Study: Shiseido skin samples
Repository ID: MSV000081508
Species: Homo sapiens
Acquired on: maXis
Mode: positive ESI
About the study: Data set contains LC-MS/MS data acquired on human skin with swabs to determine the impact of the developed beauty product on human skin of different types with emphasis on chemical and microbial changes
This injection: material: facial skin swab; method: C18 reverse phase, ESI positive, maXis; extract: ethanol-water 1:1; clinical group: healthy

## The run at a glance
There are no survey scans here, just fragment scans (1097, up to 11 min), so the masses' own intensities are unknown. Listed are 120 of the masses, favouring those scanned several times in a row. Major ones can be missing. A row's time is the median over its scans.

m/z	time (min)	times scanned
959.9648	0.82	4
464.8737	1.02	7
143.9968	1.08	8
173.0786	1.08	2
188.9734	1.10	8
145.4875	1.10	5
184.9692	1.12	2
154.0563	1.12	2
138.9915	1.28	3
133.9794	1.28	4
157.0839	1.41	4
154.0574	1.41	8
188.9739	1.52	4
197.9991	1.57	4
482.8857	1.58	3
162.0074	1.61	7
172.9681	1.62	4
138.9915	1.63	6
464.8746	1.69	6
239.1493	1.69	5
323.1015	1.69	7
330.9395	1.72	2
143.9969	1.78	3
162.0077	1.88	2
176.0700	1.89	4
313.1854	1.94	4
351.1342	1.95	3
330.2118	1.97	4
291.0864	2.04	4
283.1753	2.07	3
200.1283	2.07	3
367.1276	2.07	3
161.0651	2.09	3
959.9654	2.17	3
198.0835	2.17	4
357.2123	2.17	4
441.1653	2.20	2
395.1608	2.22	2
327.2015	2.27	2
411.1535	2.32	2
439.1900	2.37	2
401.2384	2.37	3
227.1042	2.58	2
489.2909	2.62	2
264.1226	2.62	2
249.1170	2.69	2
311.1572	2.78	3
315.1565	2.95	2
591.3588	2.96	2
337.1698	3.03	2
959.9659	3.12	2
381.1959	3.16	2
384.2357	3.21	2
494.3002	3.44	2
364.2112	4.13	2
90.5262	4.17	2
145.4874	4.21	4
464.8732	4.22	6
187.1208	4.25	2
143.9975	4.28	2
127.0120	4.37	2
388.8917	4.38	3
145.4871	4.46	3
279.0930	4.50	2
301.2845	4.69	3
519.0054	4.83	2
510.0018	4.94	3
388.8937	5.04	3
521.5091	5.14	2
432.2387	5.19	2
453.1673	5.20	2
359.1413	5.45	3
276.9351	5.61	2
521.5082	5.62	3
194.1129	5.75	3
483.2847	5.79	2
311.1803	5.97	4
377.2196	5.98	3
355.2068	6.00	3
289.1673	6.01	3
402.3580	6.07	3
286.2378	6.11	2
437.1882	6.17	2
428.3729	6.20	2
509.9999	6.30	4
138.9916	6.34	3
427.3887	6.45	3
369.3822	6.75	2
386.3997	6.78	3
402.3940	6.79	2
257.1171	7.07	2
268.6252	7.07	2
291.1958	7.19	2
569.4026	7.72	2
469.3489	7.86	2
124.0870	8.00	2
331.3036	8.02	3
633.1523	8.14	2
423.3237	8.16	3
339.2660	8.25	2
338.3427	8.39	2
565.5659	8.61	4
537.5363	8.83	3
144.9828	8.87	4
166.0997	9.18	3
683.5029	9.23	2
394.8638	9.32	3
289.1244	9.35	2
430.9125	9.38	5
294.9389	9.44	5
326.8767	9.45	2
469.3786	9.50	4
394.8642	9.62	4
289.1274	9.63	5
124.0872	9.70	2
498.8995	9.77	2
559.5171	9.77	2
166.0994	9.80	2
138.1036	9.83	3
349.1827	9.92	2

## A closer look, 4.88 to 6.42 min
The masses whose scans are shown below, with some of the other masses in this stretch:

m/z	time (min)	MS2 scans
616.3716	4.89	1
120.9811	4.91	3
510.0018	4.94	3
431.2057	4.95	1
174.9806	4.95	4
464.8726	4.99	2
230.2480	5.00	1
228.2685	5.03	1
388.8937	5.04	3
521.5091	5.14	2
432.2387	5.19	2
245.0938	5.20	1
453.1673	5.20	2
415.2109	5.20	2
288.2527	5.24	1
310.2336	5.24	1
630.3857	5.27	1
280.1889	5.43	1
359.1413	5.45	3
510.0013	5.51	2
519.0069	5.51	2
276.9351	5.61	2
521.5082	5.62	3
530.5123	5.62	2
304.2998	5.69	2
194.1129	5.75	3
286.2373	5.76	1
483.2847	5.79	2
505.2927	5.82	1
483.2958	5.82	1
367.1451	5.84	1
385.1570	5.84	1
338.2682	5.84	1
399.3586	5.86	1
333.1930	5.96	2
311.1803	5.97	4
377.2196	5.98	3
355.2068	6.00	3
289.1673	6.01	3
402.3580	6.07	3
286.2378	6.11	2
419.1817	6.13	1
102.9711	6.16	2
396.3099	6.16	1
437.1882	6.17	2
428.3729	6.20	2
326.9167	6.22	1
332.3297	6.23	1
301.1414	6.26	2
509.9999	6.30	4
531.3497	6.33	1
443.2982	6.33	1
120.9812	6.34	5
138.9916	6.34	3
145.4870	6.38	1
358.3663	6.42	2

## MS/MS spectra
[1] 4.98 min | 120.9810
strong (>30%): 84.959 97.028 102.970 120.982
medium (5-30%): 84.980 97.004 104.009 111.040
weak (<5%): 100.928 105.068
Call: Reads as inorganic or metal-containing ion. A better scan would help confirm this.

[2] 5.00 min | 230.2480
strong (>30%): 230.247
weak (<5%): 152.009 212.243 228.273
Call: Tentative composition C14H32NO+.

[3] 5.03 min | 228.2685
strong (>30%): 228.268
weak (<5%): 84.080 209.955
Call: Tentative composition C15H34N+. A better scan would help confirm this.

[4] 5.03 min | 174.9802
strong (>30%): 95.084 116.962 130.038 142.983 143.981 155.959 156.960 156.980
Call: Reads as inorganic or metal-containing ion. A better scan would help confirm this.

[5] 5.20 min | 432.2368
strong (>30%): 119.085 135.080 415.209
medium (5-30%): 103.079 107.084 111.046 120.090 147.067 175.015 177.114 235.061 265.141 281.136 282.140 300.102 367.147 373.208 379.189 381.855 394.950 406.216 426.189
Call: Neutral losses: NH3 to 415.209. Peaks explained: 415.209 C24H31O6+, 119.085 C9H11+. Tentative composition C24H34NO6+.

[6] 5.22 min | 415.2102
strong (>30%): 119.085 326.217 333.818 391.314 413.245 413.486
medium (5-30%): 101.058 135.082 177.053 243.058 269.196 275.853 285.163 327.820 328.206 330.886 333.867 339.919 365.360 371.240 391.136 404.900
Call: Tentative composition C24H31O6+. A better scan would help confirm this. Much of the strong signal is not assigned to this ion.

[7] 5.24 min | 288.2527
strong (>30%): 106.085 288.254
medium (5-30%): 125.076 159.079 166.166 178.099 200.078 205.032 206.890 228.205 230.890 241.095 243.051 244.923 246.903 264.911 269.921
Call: Composition C16H34NO3+; not identified further. A better scan would help confirm this.

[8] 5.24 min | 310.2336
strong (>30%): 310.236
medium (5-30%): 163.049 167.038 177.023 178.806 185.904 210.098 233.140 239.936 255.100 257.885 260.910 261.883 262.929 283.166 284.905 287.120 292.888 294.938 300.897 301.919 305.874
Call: Composition C16H33NNaO3+; not identified further. Another ion of the same compound would help confirm this. Much of the strong signal is not assigned to this ion.

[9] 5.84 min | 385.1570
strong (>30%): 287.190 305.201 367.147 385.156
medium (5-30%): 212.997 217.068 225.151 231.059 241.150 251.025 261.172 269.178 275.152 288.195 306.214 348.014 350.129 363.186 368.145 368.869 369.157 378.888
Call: Neutral losses: H2O to 367.147, SO3 to 305.201.

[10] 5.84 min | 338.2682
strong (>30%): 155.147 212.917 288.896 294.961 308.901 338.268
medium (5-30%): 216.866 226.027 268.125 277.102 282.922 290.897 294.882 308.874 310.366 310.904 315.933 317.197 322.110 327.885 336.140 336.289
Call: Tentative composition C20H36NO3+. A better scan would help confirm this. Much of the strong signal is not assigned to this ion.

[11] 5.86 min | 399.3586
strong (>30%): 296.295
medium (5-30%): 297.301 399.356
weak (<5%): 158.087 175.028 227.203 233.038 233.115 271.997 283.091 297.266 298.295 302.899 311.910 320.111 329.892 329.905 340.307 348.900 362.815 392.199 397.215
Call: Tentative composition C23H47N2O3+.
Chance of each structure for C23H46N2O3 [M+H]+:
- pendecamaine, CCCCCCCCCCCCCCCC(=O)NCCC[N+](C)(C)CC(=O)[O-], p=47%
- other, p=53%

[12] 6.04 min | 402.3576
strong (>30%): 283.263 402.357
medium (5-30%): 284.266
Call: Likely 2-hexadecanoyloxyethyl-bis(2-hydroxyethyl)-methylazanium, CCCCCCCCCCCCCCCC(=O)OCC[N+](C)(CCO)CCO or a close isomer (C23H48NO4, [M]+).

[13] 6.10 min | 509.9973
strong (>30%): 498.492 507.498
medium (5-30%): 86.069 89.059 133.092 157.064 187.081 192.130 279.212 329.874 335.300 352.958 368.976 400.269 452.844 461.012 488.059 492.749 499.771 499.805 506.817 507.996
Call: Neutral losses: C2H8NO4P to 368.976. Fragments with one fitting formula: 89.059 C4H9O2+.

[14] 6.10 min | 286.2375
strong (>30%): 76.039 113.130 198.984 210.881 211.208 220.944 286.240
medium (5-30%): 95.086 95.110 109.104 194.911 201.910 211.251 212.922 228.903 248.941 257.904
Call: Neutral losses: C2H5NO2 to 211.208. Peaks explained: 211.208 C14H27O+, 95.086 C7H11+, 76.039 C2H6NO2+. [M+H]+ of C16H31NO3: Gly-C14:0, CCCCCCCCCCCCCC(=O)NCC(=O)O, or an isomer much like it. Much of the strong signal is not assigned to this ion.

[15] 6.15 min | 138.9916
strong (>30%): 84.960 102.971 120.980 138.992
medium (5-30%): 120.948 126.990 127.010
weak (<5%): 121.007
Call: Reads as calcium adduct ion (CaCH7O5+).

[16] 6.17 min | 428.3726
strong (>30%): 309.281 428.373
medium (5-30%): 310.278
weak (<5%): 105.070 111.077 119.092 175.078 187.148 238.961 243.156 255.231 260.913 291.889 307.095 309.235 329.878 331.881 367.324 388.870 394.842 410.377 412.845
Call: Tentative composition C25H50NO4+.

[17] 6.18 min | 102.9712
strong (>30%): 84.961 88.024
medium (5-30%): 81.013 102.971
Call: Reads as inorganic or metal-containing ion. A better scan would help confirm this.

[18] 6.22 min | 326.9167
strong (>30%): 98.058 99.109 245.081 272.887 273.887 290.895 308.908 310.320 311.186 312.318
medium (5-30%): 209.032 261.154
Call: Neutral losses: H2O to 308.908, 2 H2O to 290.895, 3 H2O to 272.887.

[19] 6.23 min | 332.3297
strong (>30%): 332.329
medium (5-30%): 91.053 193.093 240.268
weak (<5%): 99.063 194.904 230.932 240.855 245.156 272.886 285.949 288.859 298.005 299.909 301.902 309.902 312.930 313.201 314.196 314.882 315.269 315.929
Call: Assigned ions: 240.268 C16H34N+, 91.053 C7H7+. [M]+ of C23H42N; a weak lead is Benzyl-dimethyl-tetradecylammonium, CCCCCCCCCCCCCC[N+](C)(C)Cc1ccccc1 or something close to it.

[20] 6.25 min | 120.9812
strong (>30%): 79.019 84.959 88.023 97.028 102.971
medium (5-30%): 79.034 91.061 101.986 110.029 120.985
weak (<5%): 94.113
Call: Reads as inorganic or metal-containing ion. A better scan would help confirm this.

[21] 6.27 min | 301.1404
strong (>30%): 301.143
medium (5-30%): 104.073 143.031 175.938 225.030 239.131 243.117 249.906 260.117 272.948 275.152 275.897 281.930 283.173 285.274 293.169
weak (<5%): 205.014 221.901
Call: Composition C16H22NaO4+; not identified further. Another ion of the same compound would help confirm this. Much of the strong signal is not assigned to this ion.

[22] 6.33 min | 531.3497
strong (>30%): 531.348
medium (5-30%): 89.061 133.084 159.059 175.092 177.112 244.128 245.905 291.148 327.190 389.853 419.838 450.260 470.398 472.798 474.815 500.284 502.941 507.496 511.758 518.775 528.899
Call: Composition C26H52NaO9+; not identified further. Another ion of the same compound would help confirm this.

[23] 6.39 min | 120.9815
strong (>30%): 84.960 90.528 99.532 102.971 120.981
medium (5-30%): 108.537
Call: Reads as inorganic or metal-containing ion. A better scan would help confirm this.

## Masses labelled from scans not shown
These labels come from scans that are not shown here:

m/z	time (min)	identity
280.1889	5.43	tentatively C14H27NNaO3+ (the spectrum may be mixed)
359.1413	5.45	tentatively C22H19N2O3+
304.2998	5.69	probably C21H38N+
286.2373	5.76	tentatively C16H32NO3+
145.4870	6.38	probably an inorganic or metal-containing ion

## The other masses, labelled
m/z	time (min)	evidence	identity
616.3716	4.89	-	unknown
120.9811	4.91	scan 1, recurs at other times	probably an inorganic or metal-containing ion (perhaps background, or a peak's tail)
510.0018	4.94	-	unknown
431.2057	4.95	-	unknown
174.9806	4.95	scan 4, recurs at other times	probably an inorganic or metal-containing ion (perhaps background, or a peak's tail)
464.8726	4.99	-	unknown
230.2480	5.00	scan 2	tentatively C14H32NO+
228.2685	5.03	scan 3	tentatively C15H34N+
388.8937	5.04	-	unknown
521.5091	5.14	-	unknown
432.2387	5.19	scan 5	tentatively C24H34NO6+
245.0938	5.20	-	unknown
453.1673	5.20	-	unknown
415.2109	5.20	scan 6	tentatively C24H31O6+ (the spectrum may be mixed)
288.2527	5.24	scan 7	probably C16H34NO3+
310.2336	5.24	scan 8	probably C16H33NNaO3+ (the spectrum may be mixed)
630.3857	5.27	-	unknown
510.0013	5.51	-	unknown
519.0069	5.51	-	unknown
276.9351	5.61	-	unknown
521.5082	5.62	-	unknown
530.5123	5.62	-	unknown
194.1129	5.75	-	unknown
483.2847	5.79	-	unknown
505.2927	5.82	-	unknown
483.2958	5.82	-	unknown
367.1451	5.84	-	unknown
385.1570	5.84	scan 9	unknown
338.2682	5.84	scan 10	tentatively C20H36NO3+ (the spectrum may be mixed)
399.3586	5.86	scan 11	tentatively C23H47N2O3+
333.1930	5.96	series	likely an ethoxylated polymer, one of a series 44.026 Da apart in neutral mass
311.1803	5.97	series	likely an ethoxylated polymer, one of a series 44.026 Da apart in neutral mass
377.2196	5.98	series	likely an ethoxylated polymer, one of a series 44.026 Da apart in neutral mass
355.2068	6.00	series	likely an ethoxylated polymer, one of a series 44.026 Da apart in neutral mass
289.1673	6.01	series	likely an ethoxylated polymer, one of a series 44.026 Da apart in neutral mass
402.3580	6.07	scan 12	likely 2-hexadecanoyloxyethyl-bis(2-hydroxyethyl)-methylazanium or an isomer, C23H48NO4 [M]+, usually a lab contaminant
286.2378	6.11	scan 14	likely Gly-C14:0 or an isomer, C16H31NO3 [M+H]+ (the spectrum may be mixed)
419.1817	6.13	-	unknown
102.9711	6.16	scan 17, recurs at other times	probably an inorganic or metal-containing ion (perhaps background, or a peak's tail)
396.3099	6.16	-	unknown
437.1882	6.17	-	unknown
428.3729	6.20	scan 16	tentatively C25H50NO4+
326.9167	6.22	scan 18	unknown
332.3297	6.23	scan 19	tentatively Benzyl-dimethyl-tetradecylammonium or an isomer, C23H42N [M]+, usually a lab contaminant
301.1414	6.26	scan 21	probably C16H22NaO4+ (the spectrum may be mixed)
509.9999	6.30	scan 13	unknown
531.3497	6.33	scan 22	probably C26H52NaO9+
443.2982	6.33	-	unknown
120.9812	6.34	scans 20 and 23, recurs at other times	probably an inorganic or metal-containing ion (perhaps background, or a peak's tail)
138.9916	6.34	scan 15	probably a calcium adduct ion
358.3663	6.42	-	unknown